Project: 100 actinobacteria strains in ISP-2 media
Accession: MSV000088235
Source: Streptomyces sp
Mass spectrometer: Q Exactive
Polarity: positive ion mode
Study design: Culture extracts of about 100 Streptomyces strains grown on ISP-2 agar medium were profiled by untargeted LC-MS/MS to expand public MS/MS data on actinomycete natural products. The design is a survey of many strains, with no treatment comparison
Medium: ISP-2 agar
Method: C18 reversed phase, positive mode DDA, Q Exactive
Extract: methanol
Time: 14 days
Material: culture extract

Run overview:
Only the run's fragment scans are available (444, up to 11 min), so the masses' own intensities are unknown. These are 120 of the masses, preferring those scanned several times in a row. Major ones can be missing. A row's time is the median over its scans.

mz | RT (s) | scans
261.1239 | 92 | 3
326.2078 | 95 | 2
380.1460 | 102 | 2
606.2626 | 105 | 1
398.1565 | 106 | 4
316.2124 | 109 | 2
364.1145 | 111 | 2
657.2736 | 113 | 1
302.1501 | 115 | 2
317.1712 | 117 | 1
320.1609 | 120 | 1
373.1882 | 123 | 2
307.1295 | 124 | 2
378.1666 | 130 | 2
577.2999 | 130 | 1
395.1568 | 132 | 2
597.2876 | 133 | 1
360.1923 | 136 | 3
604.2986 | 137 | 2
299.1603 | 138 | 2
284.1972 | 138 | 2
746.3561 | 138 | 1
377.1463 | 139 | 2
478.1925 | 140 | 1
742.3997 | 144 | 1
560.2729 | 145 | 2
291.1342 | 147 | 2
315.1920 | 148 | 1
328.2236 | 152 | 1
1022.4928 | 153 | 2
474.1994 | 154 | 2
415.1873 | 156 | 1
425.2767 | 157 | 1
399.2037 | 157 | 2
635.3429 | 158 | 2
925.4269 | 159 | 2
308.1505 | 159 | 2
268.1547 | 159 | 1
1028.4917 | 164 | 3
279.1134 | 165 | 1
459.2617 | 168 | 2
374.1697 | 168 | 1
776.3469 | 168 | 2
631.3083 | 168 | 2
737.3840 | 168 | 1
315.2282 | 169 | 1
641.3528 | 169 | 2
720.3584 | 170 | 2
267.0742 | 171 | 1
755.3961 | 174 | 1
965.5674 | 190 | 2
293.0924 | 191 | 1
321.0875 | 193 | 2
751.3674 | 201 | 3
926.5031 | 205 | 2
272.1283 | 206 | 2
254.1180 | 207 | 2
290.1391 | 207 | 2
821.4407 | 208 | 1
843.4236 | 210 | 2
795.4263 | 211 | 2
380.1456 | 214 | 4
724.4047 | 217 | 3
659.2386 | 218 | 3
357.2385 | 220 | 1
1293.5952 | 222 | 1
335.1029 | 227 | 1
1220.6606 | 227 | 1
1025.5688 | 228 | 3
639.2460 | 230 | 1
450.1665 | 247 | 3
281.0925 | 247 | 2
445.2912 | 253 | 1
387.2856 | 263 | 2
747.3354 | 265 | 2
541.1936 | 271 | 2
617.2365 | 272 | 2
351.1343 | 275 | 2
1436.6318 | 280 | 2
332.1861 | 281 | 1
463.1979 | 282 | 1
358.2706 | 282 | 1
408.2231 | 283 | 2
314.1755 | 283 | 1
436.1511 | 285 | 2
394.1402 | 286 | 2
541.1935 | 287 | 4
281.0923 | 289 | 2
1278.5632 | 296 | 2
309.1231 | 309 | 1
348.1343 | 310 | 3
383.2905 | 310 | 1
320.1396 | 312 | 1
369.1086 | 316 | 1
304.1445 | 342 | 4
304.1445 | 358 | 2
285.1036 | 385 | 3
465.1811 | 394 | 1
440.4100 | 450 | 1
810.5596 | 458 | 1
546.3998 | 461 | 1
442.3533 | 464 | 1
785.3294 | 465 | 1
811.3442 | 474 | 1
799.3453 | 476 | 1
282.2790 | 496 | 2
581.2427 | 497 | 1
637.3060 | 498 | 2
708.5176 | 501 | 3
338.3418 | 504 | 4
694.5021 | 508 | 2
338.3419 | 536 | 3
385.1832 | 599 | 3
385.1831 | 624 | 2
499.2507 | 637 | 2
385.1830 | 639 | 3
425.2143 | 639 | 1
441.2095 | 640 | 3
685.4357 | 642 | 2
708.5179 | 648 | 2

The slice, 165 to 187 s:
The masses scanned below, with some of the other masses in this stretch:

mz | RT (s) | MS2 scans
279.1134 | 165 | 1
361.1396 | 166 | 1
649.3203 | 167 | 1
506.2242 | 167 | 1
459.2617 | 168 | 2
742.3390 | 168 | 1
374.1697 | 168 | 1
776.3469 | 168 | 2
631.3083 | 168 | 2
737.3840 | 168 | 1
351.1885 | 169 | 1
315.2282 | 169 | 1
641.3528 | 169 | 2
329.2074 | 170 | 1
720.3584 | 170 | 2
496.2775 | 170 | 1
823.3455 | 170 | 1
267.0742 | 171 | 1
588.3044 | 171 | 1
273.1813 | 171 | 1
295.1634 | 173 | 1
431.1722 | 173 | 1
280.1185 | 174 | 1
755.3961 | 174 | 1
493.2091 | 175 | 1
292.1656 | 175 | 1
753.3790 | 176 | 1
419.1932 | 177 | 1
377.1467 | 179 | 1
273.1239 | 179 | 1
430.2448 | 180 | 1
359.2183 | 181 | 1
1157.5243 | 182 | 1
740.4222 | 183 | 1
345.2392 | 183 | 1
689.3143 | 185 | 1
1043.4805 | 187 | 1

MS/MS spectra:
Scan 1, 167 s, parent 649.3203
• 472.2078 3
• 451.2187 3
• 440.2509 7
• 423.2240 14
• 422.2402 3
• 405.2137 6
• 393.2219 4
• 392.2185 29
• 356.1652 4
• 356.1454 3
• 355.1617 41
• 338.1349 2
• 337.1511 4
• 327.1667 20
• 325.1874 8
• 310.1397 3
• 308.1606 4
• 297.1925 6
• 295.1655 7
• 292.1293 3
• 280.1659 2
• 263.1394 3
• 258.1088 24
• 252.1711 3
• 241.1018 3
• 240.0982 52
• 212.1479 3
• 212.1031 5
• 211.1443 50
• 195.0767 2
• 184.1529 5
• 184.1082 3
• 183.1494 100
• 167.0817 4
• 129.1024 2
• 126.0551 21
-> Peaks explained: 240.0982 C10H14N3O4+, 183.1494 C10H19N2O+. Ion C30H45N6O10+, likely [M+H]+ of C30H44N6O10; structure open. Estimated probability 0.78. Likely class: Polypeptides.
Structure candidates for C30H44N6O10 [M+H]+, most likely first:
- 0.08 CC(C)CC(NC(=O)C1CCCN1C(=O)C(CCC(N)=O)NC(=O)C(N)CCC(=O)O)C(=O)NC(Cc1ccc(O)cc1)C(=O)O (in silico)
- 0.05 CCC(C)C(NC(=O)C1CCCN1)C(=O)NC(CCC(N)=O)C(=O)NC(CCC(=O)O)C(=O)NC(Cc1ccc(O)cc1)C(=O)O (in silico)
- 0.87 something else

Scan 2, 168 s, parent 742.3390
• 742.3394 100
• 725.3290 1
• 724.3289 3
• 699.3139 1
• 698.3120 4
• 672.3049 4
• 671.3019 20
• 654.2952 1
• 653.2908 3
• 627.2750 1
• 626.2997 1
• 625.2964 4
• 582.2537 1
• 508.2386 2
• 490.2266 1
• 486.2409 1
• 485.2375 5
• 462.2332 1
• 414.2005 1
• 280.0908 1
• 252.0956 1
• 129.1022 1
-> Formula candidates: C34H52N3O15+, score 0.35. Losses from the precursor: H2O to 724.3289.

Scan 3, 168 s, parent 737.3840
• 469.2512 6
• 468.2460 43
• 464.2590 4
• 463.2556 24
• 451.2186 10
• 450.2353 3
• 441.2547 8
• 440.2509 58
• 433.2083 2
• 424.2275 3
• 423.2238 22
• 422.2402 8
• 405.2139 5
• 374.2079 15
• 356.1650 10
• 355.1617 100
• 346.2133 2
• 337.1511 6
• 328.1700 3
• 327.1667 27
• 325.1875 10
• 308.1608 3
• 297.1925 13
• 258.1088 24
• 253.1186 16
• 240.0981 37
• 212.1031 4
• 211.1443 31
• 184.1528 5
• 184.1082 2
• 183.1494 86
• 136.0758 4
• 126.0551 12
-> Best ion formula, uncertain: C33H53N8O11+. Another ion of the same compound would help confirm this. Estimated probability 0.51.

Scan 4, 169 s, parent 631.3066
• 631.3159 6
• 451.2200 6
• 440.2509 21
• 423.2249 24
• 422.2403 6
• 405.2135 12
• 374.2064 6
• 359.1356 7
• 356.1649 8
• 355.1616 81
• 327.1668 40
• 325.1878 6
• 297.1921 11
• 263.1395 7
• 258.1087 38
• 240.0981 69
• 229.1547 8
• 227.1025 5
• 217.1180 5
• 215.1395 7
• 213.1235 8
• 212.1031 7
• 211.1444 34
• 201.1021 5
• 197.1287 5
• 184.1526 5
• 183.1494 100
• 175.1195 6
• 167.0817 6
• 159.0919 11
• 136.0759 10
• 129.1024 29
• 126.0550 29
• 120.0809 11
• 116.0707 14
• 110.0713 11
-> Comes out with scan 1, and together they fit one molecule, C30H44N6O10, as [M+H]+ there and [M+H-H2O]+ here. The ion is then C30H43N6O9+.

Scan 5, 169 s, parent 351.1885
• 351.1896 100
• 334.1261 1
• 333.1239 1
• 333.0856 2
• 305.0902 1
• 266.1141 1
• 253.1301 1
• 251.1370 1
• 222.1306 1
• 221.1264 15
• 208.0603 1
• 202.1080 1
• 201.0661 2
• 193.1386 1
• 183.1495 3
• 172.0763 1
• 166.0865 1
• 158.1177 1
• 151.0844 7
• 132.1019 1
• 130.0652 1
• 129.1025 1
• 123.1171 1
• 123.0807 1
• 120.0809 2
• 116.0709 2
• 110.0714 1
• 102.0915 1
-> Best ion formula, uncertain: C16H28N2NaO5+. Estimated probability 0.58.

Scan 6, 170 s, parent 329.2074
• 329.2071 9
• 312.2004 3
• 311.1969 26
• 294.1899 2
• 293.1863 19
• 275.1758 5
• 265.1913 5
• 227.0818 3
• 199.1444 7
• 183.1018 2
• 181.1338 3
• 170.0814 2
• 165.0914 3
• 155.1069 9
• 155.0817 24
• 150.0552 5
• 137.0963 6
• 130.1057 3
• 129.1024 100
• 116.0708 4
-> Peaks explained: 311.1969 C16H27N2O4+, 293.1863 C16H25N2O3+, 155.0817 C7H11N2O2+, 129.1024 C6H13N2O+. Ion C16H29N2O5+, likely [M+H]+ of C16H28N2O5; structure open. Estimated probability 0.87. Likely class: Carboxylic acids and derivatives.

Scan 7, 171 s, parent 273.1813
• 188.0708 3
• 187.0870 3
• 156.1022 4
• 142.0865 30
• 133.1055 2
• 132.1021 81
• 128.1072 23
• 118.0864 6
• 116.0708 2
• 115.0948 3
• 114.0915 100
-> Ion C13H25N2O4+, likely [M+H]+ of C13H24N2O4; structure open. Estimated probability 1.00. Likely class: Carboxylic acids and derivatives.

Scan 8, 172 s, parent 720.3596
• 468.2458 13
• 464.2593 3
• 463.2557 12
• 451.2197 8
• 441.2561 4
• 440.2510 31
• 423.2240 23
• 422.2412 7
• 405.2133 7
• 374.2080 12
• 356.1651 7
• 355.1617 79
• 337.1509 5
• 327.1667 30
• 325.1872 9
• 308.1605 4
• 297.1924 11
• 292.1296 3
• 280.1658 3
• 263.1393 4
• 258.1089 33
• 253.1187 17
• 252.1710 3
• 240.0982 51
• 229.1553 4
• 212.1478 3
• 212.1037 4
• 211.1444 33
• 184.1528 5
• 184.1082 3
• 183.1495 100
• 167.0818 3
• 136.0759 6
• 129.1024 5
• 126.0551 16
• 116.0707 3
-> Fragments with one fitting formula: 136.0759 C8H10NO+, 129.1024 C6H13N2O+, 126.0551 C6H8NO2+.

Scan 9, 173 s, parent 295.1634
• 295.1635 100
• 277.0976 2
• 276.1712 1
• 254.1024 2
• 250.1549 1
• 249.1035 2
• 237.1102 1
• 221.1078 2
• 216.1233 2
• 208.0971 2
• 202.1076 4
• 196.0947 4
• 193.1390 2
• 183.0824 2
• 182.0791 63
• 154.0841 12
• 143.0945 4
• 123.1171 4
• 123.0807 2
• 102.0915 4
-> Comes out with scan 7, and the two masses fit one molecule, C13H24N2O4, as [M+H]+ there and [M+Na]+ here. The ion is then C13H24N2NaO4+.

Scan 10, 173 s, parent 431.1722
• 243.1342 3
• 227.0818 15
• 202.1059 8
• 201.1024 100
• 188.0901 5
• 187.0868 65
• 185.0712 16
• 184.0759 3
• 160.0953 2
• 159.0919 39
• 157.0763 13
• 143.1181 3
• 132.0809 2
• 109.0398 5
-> Assigned ions: 201.1024 C12H13N2O+, 187.0868 C11H11N2O+, 185.0712 C11H9N2O+, 159.0919 C10H11N2+. Best ion formula, uncertain: C24H23N4O4+. Estimated probability 0.82.

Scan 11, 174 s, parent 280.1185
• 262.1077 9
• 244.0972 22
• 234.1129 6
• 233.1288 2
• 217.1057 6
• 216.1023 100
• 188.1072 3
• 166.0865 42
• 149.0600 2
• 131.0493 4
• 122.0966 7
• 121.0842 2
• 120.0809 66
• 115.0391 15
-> Ion C14H18NO5+, likely [M+H]+ of C14H17NO5; structure open. Estimated probability 1.00. Likely class: Carboxylic acids and derivatives.
Structure candidates for C14H17NO5 [M+H]+, most likely first:
- 0.14 5-[[(1S)-1-carboxy-2-phenylethyl]amino]-5-oxopentanoic acid, O=C(O)CCCC(=O)NC(Cc1ccccc1)C(=O)O
- 0.04 CC(CC(=O)NC(Cc1ccccc1)C(=O)O)C(=O)O (in silico)
- 0.04 CC(CC(=O)O)C(=O)NC(Cc1ccccc1)C(=O)O (in silico)
- 0.78 something else

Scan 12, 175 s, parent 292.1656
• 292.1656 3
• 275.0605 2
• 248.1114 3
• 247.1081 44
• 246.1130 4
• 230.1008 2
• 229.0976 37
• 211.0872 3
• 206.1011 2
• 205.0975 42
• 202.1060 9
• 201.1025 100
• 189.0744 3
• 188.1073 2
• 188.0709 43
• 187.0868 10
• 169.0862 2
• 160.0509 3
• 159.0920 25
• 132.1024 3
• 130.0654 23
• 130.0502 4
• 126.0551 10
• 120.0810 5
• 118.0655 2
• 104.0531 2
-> Ion formula C15H22N3O3+; adduct and structure open. Estimated probability 0.99. Likely class: Carboxylic acids and derivatives.

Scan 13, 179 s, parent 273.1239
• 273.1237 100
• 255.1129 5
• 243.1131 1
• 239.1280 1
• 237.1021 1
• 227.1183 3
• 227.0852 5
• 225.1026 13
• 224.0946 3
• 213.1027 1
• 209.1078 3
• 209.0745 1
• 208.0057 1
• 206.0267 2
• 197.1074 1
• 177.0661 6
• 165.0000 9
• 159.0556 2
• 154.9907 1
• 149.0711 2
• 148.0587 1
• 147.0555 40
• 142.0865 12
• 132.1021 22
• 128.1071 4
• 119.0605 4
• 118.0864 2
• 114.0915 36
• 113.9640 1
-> Best ion formula, uncertain: C15H17N2O3+. Estimated probability 0.60.

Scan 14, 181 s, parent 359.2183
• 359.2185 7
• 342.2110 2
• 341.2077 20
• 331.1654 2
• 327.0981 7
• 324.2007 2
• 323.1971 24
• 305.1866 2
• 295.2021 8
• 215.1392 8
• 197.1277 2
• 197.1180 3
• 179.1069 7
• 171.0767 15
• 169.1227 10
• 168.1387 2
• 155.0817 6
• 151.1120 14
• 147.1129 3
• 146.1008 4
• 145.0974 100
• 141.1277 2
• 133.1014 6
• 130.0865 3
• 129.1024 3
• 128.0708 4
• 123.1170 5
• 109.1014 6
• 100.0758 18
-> Peaks explained: 341.2077 C17H29N2O5+, 323.1971 C17H27N2O4+, 145.0974 C6H13N2O2+. Ion C17H31N2O6+, likely [M+H]+ of C17H30N2O6; structure open. Estimated probability 0.97. Likely class: Carboxylic acids and derivatives.

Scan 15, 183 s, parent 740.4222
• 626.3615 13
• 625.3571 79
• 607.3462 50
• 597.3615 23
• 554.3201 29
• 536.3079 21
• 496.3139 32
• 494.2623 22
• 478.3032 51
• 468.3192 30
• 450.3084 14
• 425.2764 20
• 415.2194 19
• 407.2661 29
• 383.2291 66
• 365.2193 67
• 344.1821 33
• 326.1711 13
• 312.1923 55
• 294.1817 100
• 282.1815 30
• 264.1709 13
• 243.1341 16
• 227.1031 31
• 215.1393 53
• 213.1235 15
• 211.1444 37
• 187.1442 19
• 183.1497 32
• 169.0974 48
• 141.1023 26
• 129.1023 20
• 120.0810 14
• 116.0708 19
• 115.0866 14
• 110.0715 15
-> Fragments with one fitting formula: 141.1023 C7H13N2O+, 129.1023 C6H13N2O+, 120.0810 C8H10N+, 116.0708 C5H10NO2+, 115.0866 C5H11N2O+.

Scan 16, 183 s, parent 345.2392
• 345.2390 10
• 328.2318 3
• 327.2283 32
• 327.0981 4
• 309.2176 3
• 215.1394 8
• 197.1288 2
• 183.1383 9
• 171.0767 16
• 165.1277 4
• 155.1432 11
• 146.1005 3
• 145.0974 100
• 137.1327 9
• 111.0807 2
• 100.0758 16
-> Ion C17H33N2O5+, likely [M+H]+ of C17H32N2O5; structure open. Estimated probability 0.86. Likely class: Carboxylic acids and derivatives.

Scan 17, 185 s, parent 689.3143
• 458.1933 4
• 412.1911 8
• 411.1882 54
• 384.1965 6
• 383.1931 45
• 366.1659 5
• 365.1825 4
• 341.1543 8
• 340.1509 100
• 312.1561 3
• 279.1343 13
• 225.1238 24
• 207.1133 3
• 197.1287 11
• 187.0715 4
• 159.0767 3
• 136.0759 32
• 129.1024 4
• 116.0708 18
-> Assigned product ions: 366.1659 C17H24N3O6+, 340.1509 C15H22N3O6+, 225.1238 C11H17N2O3+, 197.1287 C10H17N2O2+, 136.0759 C8H10NO+, 116.0708 C5H10NO2+. Ion C32H45N6O11+, likely [M+H]+ of C32H44N6O11; structure open. Estimated probability 0.90. Likely class: Polypeptides.

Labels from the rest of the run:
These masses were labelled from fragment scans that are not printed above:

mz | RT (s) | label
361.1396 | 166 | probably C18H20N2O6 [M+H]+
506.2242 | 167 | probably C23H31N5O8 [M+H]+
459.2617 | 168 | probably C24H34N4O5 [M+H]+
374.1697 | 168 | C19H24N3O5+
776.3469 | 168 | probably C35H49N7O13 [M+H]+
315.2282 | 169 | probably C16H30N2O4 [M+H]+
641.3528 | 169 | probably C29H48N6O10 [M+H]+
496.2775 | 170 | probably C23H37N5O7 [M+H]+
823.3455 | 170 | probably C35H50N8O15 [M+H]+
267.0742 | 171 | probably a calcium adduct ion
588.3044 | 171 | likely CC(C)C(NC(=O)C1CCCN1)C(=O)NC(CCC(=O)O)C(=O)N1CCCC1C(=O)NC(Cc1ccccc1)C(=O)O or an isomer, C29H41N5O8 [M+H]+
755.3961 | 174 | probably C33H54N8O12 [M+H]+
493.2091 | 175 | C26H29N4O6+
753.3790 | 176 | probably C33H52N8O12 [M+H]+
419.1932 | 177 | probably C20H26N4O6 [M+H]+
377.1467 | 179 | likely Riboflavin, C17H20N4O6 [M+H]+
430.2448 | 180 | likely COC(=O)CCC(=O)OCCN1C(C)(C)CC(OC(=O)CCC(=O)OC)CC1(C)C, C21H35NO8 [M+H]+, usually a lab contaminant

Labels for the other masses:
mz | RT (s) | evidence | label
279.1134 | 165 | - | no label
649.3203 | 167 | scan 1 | probably C30H44N6O10 [M+H]+
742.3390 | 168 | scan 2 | no label
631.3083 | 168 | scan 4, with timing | probably [M+H-H2O]+ of the molecule that gives 649.3203 (C30H44N6O10)
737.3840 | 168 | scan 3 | tentatively C33H53N8O11+
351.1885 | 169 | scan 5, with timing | probably [M+Na]+ of the molecule that gives 329.2074 (C16H28N2O5)
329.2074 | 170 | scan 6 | probably C16H28N2O5 [M+H]+
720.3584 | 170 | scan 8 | no label
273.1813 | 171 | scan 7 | probably C13H24N2O4 [M+H]+
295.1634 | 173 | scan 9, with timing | probably [M+Na]+ of the molecule that gives 273.1813 (C13H24N2O4)
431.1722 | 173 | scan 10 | tentatively C24H23N4O4+
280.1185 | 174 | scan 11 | probably C14H17NO5 [M+H]+
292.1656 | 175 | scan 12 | C15H22N3O3+
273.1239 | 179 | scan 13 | tentatively C15H17N2O3+
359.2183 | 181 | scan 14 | probably C17H30N2O6 [M+H]+
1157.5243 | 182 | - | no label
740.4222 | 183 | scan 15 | no label
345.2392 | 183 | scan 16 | probably C17H32N2O5 [M+H]+
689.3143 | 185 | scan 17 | probably C32H44N6O11 [M+H]+
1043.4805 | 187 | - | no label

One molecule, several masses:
- At 167 s, 2 masses probably come from one molecule, C30H44N6O10: 649.3203 [M+H]+ and 631.3083 [M+H-H2O]+.
- At 170 s, 2 masses probably come from one molecule, C16H28N2O5: 329.2074 [M+H]+ and 351.1885 [M+Na]+.
- At 171 s, 2 masses probably come from one molecule, C13H24N2O4: 273.1813 [M+H]+ and 295.1634 [M+Na]+.